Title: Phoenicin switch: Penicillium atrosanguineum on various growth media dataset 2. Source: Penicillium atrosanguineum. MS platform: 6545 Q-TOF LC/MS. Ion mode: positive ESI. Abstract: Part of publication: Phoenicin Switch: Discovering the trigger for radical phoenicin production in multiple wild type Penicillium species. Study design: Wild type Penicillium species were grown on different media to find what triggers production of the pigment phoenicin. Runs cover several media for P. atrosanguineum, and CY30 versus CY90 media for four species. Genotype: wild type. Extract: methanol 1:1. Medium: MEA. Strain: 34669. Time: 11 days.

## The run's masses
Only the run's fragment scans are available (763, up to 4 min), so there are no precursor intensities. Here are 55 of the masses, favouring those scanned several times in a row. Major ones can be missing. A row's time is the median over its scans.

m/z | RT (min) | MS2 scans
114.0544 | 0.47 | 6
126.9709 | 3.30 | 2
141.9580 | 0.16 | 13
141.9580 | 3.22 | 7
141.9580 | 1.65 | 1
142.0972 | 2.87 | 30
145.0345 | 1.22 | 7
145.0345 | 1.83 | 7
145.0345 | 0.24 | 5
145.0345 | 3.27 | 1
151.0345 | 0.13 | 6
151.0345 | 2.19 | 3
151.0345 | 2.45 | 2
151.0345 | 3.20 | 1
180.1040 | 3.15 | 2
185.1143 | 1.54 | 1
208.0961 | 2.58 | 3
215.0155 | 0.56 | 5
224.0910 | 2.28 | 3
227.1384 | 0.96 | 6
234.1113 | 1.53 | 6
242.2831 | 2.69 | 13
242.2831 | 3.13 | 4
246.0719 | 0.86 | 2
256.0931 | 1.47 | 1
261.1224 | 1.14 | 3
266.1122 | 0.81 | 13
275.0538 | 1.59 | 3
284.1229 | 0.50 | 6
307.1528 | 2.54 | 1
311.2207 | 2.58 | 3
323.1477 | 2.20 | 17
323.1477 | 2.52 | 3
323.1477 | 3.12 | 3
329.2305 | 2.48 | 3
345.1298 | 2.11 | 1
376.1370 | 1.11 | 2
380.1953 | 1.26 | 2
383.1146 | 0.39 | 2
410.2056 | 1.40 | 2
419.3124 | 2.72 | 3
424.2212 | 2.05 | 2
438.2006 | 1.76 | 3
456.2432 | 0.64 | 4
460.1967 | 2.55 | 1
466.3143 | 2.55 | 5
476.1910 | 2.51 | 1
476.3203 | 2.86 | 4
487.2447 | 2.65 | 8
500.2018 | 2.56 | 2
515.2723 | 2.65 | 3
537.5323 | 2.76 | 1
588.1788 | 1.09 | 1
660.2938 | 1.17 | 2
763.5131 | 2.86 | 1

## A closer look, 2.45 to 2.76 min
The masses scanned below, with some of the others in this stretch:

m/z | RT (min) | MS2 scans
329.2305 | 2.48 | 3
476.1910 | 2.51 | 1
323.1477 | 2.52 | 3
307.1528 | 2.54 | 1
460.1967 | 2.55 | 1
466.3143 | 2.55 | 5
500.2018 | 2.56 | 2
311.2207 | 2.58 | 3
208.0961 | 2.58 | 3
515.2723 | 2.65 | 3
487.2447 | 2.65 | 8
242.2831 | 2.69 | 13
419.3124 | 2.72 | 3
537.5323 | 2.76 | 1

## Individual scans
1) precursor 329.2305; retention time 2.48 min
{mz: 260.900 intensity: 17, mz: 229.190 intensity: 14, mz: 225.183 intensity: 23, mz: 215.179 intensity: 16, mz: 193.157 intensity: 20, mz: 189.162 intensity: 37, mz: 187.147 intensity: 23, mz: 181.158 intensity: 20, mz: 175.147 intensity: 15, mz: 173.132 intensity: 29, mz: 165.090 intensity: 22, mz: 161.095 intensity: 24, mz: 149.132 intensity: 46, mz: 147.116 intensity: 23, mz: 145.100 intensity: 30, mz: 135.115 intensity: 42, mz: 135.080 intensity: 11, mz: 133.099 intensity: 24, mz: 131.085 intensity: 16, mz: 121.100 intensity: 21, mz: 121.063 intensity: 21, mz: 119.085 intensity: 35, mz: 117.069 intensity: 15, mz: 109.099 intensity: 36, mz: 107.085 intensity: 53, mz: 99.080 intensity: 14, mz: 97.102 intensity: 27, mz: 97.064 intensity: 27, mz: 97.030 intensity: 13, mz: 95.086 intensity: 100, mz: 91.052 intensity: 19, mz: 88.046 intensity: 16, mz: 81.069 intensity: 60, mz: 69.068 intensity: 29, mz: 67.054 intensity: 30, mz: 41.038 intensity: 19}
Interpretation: Ion formula probably C18H33O5+. Estimated probability 0.74.
Peaks:
- m/z 41.038 C3H5+
- m/z 67.054 C5H7+
- m/z 69.068 C5H9+
- m/z 81.069 C6H9+
- m/z 91.052 C7H7+
- m/z 95.086 C7H11+
- m/z 97.064 C6H9O+
- m/z 97.102 C7H13+
- m/z 99.080 C6H11O+
- m/z 107.085 C8H11+
- m/z 109.099 C8H13+
- m/z 117.069 C9H9+
- m/z 119.085 C9H11+
- m/z 121.063 C8H9O+
- m/z 121.100 C9H13+
- m/z 131.085 C10H11+
- m/z 133.099 C10H13+
- m/z 135.080 C9H11O+
- m/z 135.115 C10H15+
- m/z 145.100 C11H13+
- m/z 147.116 C11H15+
- m/z 149.132 C11H17+
- m/z 161.095 C11H13O+
- m/z 165.090 C10H13O2+
- m/z 173.132 C13H17+
- m/z 175.147 C13H19+
- m/z 181.158 C12H21O+
- m/z 193.157 C13H21O+
- m/z 215.179 C16H23+
- m/z 225.183 C14H25O2+

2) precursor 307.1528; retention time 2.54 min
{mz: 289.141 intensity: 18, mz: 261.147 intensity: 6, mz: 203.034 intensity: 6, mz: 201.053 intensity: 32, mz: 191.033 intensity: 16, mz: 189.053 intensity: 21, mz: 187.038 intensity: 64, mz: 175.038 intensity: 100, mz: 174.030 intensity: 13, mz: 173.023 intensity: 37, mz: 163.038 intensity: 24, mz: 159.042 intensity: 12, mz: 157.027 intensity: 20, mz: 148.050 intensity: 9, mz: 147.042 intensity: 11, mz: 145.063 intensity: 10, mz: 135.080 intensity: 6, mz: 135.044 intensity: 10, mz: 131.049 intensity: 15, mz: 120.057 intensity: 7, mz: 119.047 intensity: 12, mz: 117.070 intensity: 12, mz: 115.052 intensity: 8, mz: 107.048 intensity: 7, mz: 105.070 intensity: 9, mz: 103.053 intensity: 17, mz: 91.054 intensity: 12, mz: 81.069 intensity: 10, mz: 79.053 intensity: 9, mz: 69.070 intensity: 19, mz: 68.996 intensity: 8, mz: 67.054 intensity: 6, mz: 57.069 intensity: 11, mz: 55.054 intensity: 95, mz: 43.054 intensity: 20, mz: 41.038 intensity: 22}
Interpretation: C17H23O5+; most likely C17H22O5 as [M+H]+. No structure assigned. Estimated probability 0.93.
Ranked candidates for C17H22O5 [M+H]+:
- CCCCCCCC1CC2=CC(=O)C(C(=O)O)=C(O)C2=CO1 (0.15)
- other (0.85)
Peaks:
- m/z 41.038 C3H5+
- m/z 43.054 C3H7+
- m/z 55.054 C4H7+
- m/z 57.069 C4H9+
- m/z 67.054 C5H7+
- m/z 68.996 C3HO2+
- m/z 69.070 C5H9+
- m/z 79.053 C6H7+
- m/z 81.069 C6H9+
- m/z 91.054 C7H7+
- m/z 103.053 C8H7+
- m/z 105.070 C8H9+
- m/z 107.048 C7H7O+
- m/z 117.070 C9H9+
- m/z 119.047 C8H7O+
- m/z 131.049 C9H7O+
- m/z 135.044 C8H7O2+
- m/z 135.080 C9H11O+
- m/z 145.063 C10H9O+
- m/z 147.042 C9H7O2+
- m/z 159.042 C10H7O2+
- m/z 163.038 C9H7O3+
- m/z 175.038 C10H7O3+
- m/z 189.053 C11H9O3+
- m/z 191.033 C10H7O4+
- m/z 261.147 C16H21O3+
- m/z 289.141 C17H21O4+

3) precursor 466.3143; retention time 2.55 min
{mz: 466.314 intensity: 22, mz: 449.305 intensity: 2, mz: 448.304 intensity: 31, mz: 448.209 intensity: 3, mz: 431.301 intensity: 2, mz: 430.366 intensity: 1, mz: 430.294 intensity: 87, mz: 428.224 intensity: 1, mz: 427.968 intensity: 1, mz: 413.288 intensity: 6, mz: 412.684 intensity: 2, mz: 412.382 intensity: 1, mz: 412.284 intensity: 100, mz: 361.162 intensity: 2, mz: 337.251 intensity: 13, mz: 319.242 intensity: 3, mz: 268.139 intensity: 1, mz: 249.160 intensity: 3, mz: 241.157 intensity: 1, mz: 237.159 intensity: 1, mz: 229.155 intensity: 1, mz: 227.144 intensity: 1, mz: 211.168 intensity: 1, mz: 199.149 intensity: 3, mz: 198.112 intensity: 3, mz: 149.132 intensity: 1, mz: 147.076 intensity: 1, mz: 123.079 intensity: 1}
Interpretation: Neutral formula C26H43NO6 ([M+H]+); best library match glycocholic acid, SMILES CC(CCC(=O)NCC(=O)O)C1CCC2C3C(O)CC4CC(O)CCC4(C)C3CC(O)C12C. Class: Lipids and lipid-like molecules > Steroids and steroid derivatives.
Peaks:
- m/z 319.242 C24H31+
- m/z 337.251 C24H33O+
- m/z 412.284 C26H38NO3+
- m/z 430.294 C26H40NO4+
- m/z 448.304 C26H42NO5+
- m/z 466.314 precursor

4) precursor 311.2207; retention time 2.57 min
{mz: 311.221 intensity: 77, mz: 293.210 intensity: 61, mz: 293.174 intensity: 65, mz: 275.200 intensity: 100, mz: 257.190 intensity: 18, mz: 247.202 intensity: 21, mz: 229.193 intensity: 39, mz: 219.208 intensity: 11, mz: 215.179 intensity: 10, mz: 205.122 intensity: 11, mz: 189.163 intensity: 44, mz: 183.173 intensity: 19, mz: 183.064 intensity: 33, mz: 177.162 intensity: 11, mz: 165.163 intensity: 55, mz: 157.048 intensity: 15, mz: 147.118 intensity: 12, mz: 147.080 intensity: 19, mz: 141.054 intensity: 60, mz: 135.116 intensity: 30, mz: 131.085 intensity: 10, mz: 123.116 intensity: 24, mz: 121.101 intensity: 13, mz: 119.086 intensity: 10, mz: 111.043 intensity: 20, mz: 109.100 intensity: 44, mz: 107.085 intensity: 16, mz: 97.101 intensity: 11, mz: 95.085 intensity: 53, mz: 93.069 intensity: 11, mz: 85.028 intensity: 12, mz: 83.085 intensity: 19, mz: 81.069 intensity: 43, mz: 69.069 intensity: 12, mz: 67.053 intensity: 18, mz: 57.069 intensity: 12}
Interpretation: Composition C18H31O4+; not identified further. Estimated probability 0.97.
Peaks:
- m/z 57.069 C4H9+
- m/z 67.053 C5H7+
- m/z 69.069 C5H9+
- m/z 81.069 C6H9+
- m/z 83.085 C6H11+
- m/z 85.028 C4H5O2+
- m/z 93.069 C7H9+
- m/z 95.085 C7H11+
- m/z 97.101 C7H13+
- m/z 107.085 C8H11+
- m/z 109.100 C8H13+
- m/z 111.043 C6H7O2+
- m/z 119.086 C9H11+
- m/z 121.101 C9H13+
- m/z 123.116 C9H15+
- m/z 131.085 C10H11+
- m/z 135.116 C10H15+
- m/z 141.054 C7H9O3+
- m/z 147.080 C10H11O+
- m/z 147.118 C11H15+
- m/z 157.048 C7H9O4+
- m/z 165.163 C12H21+
- m/z 177.162 C13H21+
- m/z 183.064 C9H11O4+
- m/z 183.173 C12H23O+
- m/z 189.163 C14H21+
- m/z 215.179 C16H23+
- m/z 219.208 C16H27+
- m/z 229.193 C17H25+
- m/z 247.202 C17H27O+
- m/z 257.190 C18H25O+
- m/z 275.200 C18H27O2+
- m/z 293.210 C18H29O3+
- m/z 311.221 precursor

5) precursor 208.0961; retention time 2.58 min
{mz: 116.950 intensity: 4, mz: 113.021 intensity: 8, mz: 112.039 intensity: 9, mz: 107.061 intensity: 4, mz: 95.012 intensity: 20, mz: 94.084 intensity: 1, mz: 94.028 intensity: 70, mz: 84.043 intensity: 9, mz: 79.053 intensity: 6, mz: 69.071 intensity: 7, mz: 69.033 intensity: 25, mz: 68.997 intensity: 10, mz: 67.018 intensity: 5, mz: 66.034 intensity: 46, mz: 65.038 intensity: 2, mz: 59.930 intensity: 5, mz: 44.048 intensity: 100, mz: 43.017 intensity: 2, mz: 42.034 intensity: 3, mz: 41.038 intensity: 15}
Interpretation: Ion formula probably C11H14NO3+. This scan alone may not settle the call. Estimated probability 0.85.
Peaks:
- m/z 41.038 C3H5+
- m/z 44.048 C2H6N+
- m/z 66.034 C4H4N+
- m/z 67.018 C4H3O+
- m/z 68.997 C3HO2+
- m/z 69.033 C4H5O+
- m/z 69.071 C5H9+
- m/z 79.053 C6H7+
- m/z 84.043 C4H6NO+
- m/z 94.028 C5H4NO+
- m/z 95.012 C5H3O2+
- m/z 112.039 C5H6NO2+
- m/z 113.021 C5H5O3+

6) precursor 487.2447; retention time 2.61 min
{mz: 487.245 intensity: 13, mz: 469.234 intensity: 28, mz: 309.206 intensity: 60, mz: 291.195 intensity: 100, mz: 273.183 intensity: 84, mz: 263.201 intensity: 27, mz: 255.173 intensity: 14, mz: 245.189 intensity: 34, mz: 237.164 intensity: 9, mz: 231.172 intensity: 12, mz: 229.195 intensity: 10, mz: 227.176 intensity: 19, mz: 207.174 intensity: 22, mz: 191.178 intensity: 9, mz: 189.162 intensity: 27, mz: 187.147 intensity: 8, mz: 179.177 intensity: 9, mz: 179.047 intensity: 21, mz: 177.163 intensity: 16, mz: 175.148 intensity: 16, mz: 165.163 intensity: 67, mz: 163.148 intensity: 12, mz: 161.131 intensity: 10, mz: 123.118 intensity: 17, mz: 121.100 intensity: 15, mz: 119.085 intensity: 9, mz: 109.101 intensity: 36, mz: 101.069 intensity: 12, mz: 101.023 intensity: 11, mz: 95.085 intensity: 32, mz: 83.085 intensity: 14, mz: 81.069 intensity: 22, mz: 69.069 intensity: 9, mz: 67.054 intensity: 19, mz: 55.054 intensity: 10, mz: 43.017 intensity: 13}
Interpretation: Composition C26H40KO6+; not identified further. This ion alone may not settle the call. Estimated probability 0.92.
Peaks:
- m/z 43.017 C2H3O+
- m/z 55.054 C4H7+
- m/z 67.054 C5H7+
- m/z 69.069 C5H9+
- m/z 81.069 C6H9+
- m/z 83.085 C6H11+
- m/z 95.085 C7H11+
- m/z 101.023 C4H5O3+
- m/z 109.101 C8H13+
- m/z 119.085 C9H11+
- m/z 121.100 C9H13+
- m/z 123.118 C9H15+
- m/z 161.131 C12H17+
- m/z 163.148 C12H19+
- m/z 165.163 C12H21+
- m/z 175.148 C13H19+
- m/z 177.163 C13H21+
- m/z 179.177 C13H23+
- m/z 187.147 C14H19+
- m/z 189.162 C14H21+
- m/z 191.178 C14H23+
- m/z 207.174 C14H23O+
- m/z 227.176 C17H23+
- m/z 229.195 C17H25+
- m/z 231.172 C16H23O+
- m/z 237.164 C18H21+
- m/z 245.189 C17H25O+
- m/z 263.201 C17H27O2+
- m/z 273.183 C18H25O2+
- m/z 291.195 C18H27O3+
- m/z 309.206 C18H29O4+
- m/z 469.234 C26H38KO5+
- m/z 487.245 precursor

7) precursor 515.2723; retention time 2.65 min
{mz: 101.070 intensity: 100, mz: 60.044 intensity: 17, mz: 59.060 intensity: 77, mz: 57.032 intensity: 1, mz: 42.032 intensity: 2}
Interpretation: By mass alone: 101.070 C4H9N2O+, 60.044 C2H6NO+, 59.060 C2H7N2+.

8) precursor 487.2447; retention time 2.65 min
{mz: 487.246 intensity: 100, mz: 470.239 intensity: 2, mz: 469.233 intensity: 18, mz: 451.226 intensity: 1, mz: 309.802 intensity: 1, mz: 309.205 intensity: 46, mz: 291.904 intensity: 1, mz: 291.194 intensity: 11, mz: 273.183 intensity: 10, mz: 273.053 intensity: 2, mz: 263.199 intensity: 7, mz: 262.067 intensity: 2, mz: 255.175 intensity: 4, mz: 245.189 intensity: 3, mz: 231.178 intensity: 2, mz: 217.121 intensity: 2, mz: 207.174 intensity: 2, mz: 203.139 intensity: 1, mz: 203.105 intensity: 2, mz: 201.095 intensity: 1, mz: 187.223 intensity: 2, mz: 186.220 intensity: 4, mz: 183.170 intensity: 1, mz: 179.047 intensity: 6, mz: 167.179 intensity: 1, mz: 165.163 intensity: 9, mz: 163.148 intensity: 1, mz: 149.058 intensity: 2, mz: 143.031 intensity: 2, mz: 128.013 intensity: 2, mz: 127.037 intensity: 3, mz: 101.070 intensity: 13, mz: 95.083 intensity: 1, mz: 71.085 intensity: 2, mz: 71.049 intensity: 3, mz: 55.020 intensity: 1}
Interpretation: Ion formula probably C26H40KO6+. This ion alone may not settle the call. Estimated probability 0.67.
Peaks:
- m/z 71.049 C4H7O+
- m/z 71.085 C5H11+
- m/z 127.037 C6H7O3+
- m/z 165.163 C12H21+
- m/z 203.105 C13H15O2+
- m/z 207.174 C14H23O+
- m/z 217.121 C14H17O2+
- m/z 245.189 C17H25O+
- m/z 255.175 C18H23O+
- m/z 263.199 C17H27O2+
- m/z 273.183 C18H25O2+
- m/z 291.194 C18H27O3+
- m/z 309.205 C18H29O4+
- m/z 469.233 C26H38KO5+
- m/z 487.246 precursor

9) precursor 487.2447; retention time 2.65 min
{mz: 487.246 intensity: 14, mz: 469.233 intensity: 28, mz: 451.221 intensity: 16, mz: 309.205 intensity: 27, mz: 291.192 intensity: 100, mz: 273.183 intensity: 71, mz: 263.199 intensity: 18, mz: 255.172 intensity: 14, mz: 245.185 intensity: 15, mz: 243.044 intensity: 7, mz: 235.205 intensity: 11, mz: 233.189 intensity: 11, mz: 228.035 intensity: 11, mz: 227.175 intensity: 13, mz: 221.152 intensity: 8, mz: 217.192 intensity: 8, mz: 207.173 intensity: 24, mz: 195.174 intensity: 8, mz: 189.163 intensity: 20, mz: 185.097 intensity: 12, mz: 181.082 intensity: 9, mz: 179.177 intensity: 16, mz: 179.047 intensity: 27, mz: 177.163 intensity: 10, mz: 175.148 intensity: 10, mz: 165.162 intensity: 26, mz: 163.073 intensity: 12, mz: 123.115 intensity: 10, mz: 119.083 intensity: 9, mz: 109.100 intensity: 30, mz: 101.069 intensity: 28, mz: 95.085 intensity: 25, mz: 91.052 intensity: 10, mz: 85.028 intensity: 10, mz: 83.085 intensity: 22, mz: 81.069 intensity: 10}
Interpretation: Ion formula probably C26H40KO6+. This ion alone may not settle the call. Estimated probability 0.64.
Peaks:
- m/z 81.069 C6H9+
- m/z 83.085 C6H11+
- m/z 85.028 C4H5O2+
- m/z 95.085 C7H11+
- m/z 109.100 C8H13+
- m/z 123.115 C9H15+
- m/z 163.073 C10H11O2+
- m/z 165.162 C12H21+
- m/z 175.148 C13H19+
- m/z 177.163 C13H21+
- m/z 179.177 C13H23+
- m/z 185.097 C13H13O+
- m/z 189.163 C14H21+
- m/z 195.174 C13H23O+
- m/z 207.173 C14H23O+
- m/z 221.152 C14H21O2+
- m/z 233.189 C16H25O+
- m/z 235.205 C16H27O+
- m/z 263.199 C17H27O2+
- m/z 273.183 C18H25O2+
- m/z 291.192 C18H27O3+
- m/z 309.205 C18H29O4+
- m/z 451.221 C26H36KO4+
- m/z 469.233 C26H38KO5+
- m/z 487.246 precursor

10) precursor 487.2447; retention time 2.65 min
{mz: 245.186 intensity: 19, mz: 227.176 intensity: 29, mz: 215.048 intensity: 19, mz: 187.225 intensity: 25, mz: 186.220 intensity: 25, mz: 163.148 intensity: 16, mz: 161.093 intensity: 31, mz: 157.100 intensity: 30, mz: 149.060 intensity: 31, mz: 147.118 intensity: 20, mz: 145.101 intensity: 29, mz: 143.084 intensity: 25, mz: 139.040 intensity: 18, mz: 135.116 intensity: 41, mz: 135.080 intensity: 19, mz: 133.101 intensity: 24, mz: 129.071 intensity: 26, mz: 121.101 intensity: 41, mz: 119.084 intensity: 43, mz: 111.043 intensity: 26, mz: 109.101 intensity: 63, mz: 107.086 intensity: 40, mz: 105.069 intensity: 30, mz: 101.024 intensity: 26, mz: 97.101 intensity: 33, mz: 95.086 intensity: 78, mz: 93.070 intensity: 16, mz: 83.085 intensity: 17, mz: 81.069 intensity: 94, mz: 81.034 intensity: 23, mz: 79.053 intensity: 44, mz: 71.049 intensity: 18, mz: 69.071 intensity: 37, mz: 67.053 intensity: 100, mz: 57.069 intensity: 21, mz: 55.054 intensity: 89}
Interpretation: By mass alone: 107.086 C8H11+, 97.101 C7H13+, 83.085 C6H11+, 69.071 C5H9+, 57.069 C4H9+, 55.054 C4H7+. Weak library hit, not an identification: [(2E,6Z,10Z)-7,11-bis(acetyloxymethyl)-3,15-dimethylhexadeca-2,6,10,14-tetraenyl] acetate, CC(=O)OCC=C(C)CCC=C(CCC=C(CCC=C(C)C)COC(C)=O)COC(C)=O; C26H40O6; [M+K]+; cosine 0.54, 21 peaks. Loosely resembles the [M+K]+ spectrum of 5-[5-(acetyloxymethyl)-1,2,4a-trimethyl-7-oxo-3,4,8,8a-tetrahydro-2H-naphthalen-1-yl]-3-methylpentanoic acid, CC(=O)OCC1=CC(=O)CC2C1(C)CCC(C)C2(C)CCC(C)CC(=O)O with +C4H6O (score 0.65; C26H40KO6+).

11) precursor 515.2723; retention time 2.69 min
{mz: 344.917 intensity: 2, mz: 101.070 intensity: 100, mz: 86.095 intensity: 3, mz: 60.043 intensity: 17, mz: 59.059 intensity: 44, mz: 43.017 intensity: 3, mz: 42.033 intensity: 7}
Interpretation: By mass alone: 101.070 C4H9N2O+, 60.043 C2H6NO+, 59.059 C2H7N2+, 42.033 C2H4N+.

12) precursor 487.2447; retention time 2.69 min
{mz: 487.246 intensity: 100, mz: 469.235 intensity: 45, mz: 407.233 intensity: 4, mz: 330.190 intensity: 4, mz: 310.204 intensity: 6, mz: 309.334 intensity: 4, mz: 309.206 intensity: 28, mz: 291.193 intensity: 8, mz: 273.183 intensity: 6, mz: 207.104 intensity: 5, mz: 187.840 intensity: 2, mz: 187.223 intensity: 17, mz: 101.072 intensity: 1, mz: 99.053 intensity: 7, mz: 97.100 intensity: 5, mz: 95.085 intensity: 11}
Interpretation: Precursor loses H2O to 469.235. By mass alone: 97.100 C7H13+.

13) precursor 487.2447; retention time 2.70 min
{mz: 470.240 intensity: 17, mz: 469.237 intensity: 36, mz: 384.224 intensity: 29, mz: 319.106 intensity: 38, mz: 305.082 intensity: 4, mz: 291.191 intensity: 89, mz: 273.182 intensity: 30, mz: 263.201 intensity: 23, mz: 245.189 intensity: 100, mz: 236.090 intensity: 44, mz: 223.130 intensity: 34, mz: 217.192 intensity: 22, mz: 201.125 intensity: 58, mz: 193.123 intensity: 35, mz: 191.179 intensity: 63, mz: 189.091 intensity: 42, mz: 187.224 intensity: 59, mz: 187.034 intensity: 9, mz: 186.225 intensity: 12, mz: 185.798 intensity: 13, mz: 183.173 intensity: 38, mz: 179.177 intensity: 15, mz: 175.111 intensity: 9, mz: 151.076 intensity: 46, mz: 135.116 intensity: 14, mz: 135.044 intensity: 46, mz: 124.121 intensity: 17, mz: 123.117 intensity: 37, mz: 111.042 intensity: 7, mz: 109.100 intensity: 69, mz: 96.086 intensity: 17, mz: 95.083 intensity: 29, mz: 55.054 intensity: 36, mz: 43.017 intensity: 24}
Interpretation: Ion formula probably C26H40KO6+. This ion alone may not settle the call. Estimated probability 0.69.
Peaks:
- m/z 43.017 C2H3O+
- m/z 55.054 C4H7+
- m/z 109.100 C8H13+
- m/z 111.042 C6H7O2+
- m/z 123.117 C9H15+
- m/z 135.044 C8H7O2+
- m/z 135.116 C10H15+
- m/z 151.076 C9H11O2+
- m/z 175.111 C12H15O+
- m/z 179.177 C13H23+
- m/z 183.173 C12H23O+
- m/z 187.034 C6H12KO4+
- m/z 189.091 C12H13O2+
- m/z 191.179 C14H23+
- m/z 193.123 C12H17O2+
- m/z 201.125 C14H17O+
- m/z 217.192 C16H25+
- m/z 223.130 C13H19O3+
- m/z 245.189 C17H25O+
- m/z 263.201 C17H27O2+
- m/z 273.182 C18H25O2+
- m/z 291.191 C18H27O3+
- m/z 469.237 C26H38KO5+

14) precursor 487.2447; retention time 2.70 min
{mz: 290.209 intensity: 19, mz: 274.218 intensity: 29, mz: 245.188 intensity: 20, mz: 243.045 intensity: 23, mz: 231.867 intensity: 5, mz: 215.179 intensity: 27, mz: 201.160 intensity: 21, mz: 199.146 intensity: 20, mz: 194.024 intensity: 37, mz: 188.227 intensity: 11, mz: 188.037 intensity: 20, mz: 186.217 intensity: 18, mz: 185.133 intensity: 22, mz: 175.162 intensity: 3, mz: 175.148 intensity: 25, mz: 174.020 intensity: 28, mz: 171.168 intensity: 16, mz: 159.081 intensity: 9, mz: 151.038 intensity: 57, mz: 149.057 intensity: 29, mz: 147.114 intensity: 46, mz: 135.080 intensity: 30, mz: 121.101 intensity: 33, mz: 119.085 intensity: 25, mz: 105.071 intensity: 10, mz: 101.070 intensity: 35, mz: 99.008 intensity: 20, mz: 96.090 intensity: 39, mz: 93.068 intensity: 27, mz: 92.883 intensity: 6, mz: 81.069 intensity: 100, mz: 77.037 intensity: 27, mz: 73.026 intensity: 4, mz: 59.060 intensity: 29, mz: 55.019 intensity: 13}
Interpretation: By mass alone: 101.070 C4H9N2O+, 99.008 C4H3O3+, 59.060 C2H7N2+, 55.019 C3H3O+.

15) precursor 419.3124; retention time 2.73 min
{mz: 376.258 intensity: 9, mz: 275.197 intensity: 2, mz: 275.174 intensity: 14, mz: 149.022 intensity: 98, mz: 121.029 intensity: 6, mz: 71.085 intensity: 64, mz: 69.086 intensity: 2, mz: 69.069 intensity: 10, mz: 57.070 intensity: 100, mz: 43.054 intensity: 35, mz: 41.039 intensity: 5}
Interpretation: Tentatively Diisononyl phthalate, CC(C)CCCCCCOC(=O)c1ccccc1C(=O)OCCCCCCC(C)C or a related isomer (C26H42O4, [M+H]+). Estimated probability 0.69. Likely class: Benzene and substituted derivatives.
Peaks:
- m/z 41.039 C3H5+
- m/z 43.054 C3H7+
- m/z 57.070 C4H9+
- m/z 69.069 C5H9+
- m/z 71.085 C5H11+
- m/z 121.029 C7H5O2+
- m/z 149.022 C8H5O3+

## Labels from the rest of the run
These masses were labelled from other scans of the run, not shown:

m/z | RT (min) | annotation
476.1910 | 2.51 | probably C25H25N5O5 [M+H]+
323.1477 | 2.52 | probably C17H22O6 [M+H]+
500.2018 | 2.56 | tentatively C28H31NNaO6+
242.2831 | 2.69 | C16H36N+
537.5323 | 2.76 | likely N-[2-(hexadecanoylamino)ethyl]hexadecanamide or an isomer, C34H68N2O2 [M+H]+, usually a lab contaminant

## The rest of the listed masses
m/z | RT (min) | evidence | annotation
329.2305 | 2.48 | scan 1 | tentatively C18H33O5+
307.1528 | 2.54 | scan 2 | probably C17H22O5 [M+H]+
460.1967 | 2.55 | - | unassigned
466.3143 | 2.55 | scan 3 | putatively glycocholic acid, C26H43NO6 [M+H]+
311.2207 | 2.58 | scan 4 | C18H31O4+
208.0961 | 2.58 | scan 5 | tentatively C11H14NO3+
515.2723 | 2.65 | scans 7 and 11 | unassigned
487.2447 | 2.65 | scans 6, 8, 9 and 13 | probably C26H40KO6+
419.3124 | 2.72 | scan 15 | tentatively Diisononyl phthalate or an isomer, C26H42O4 [M+H]+, usually a lab contaminant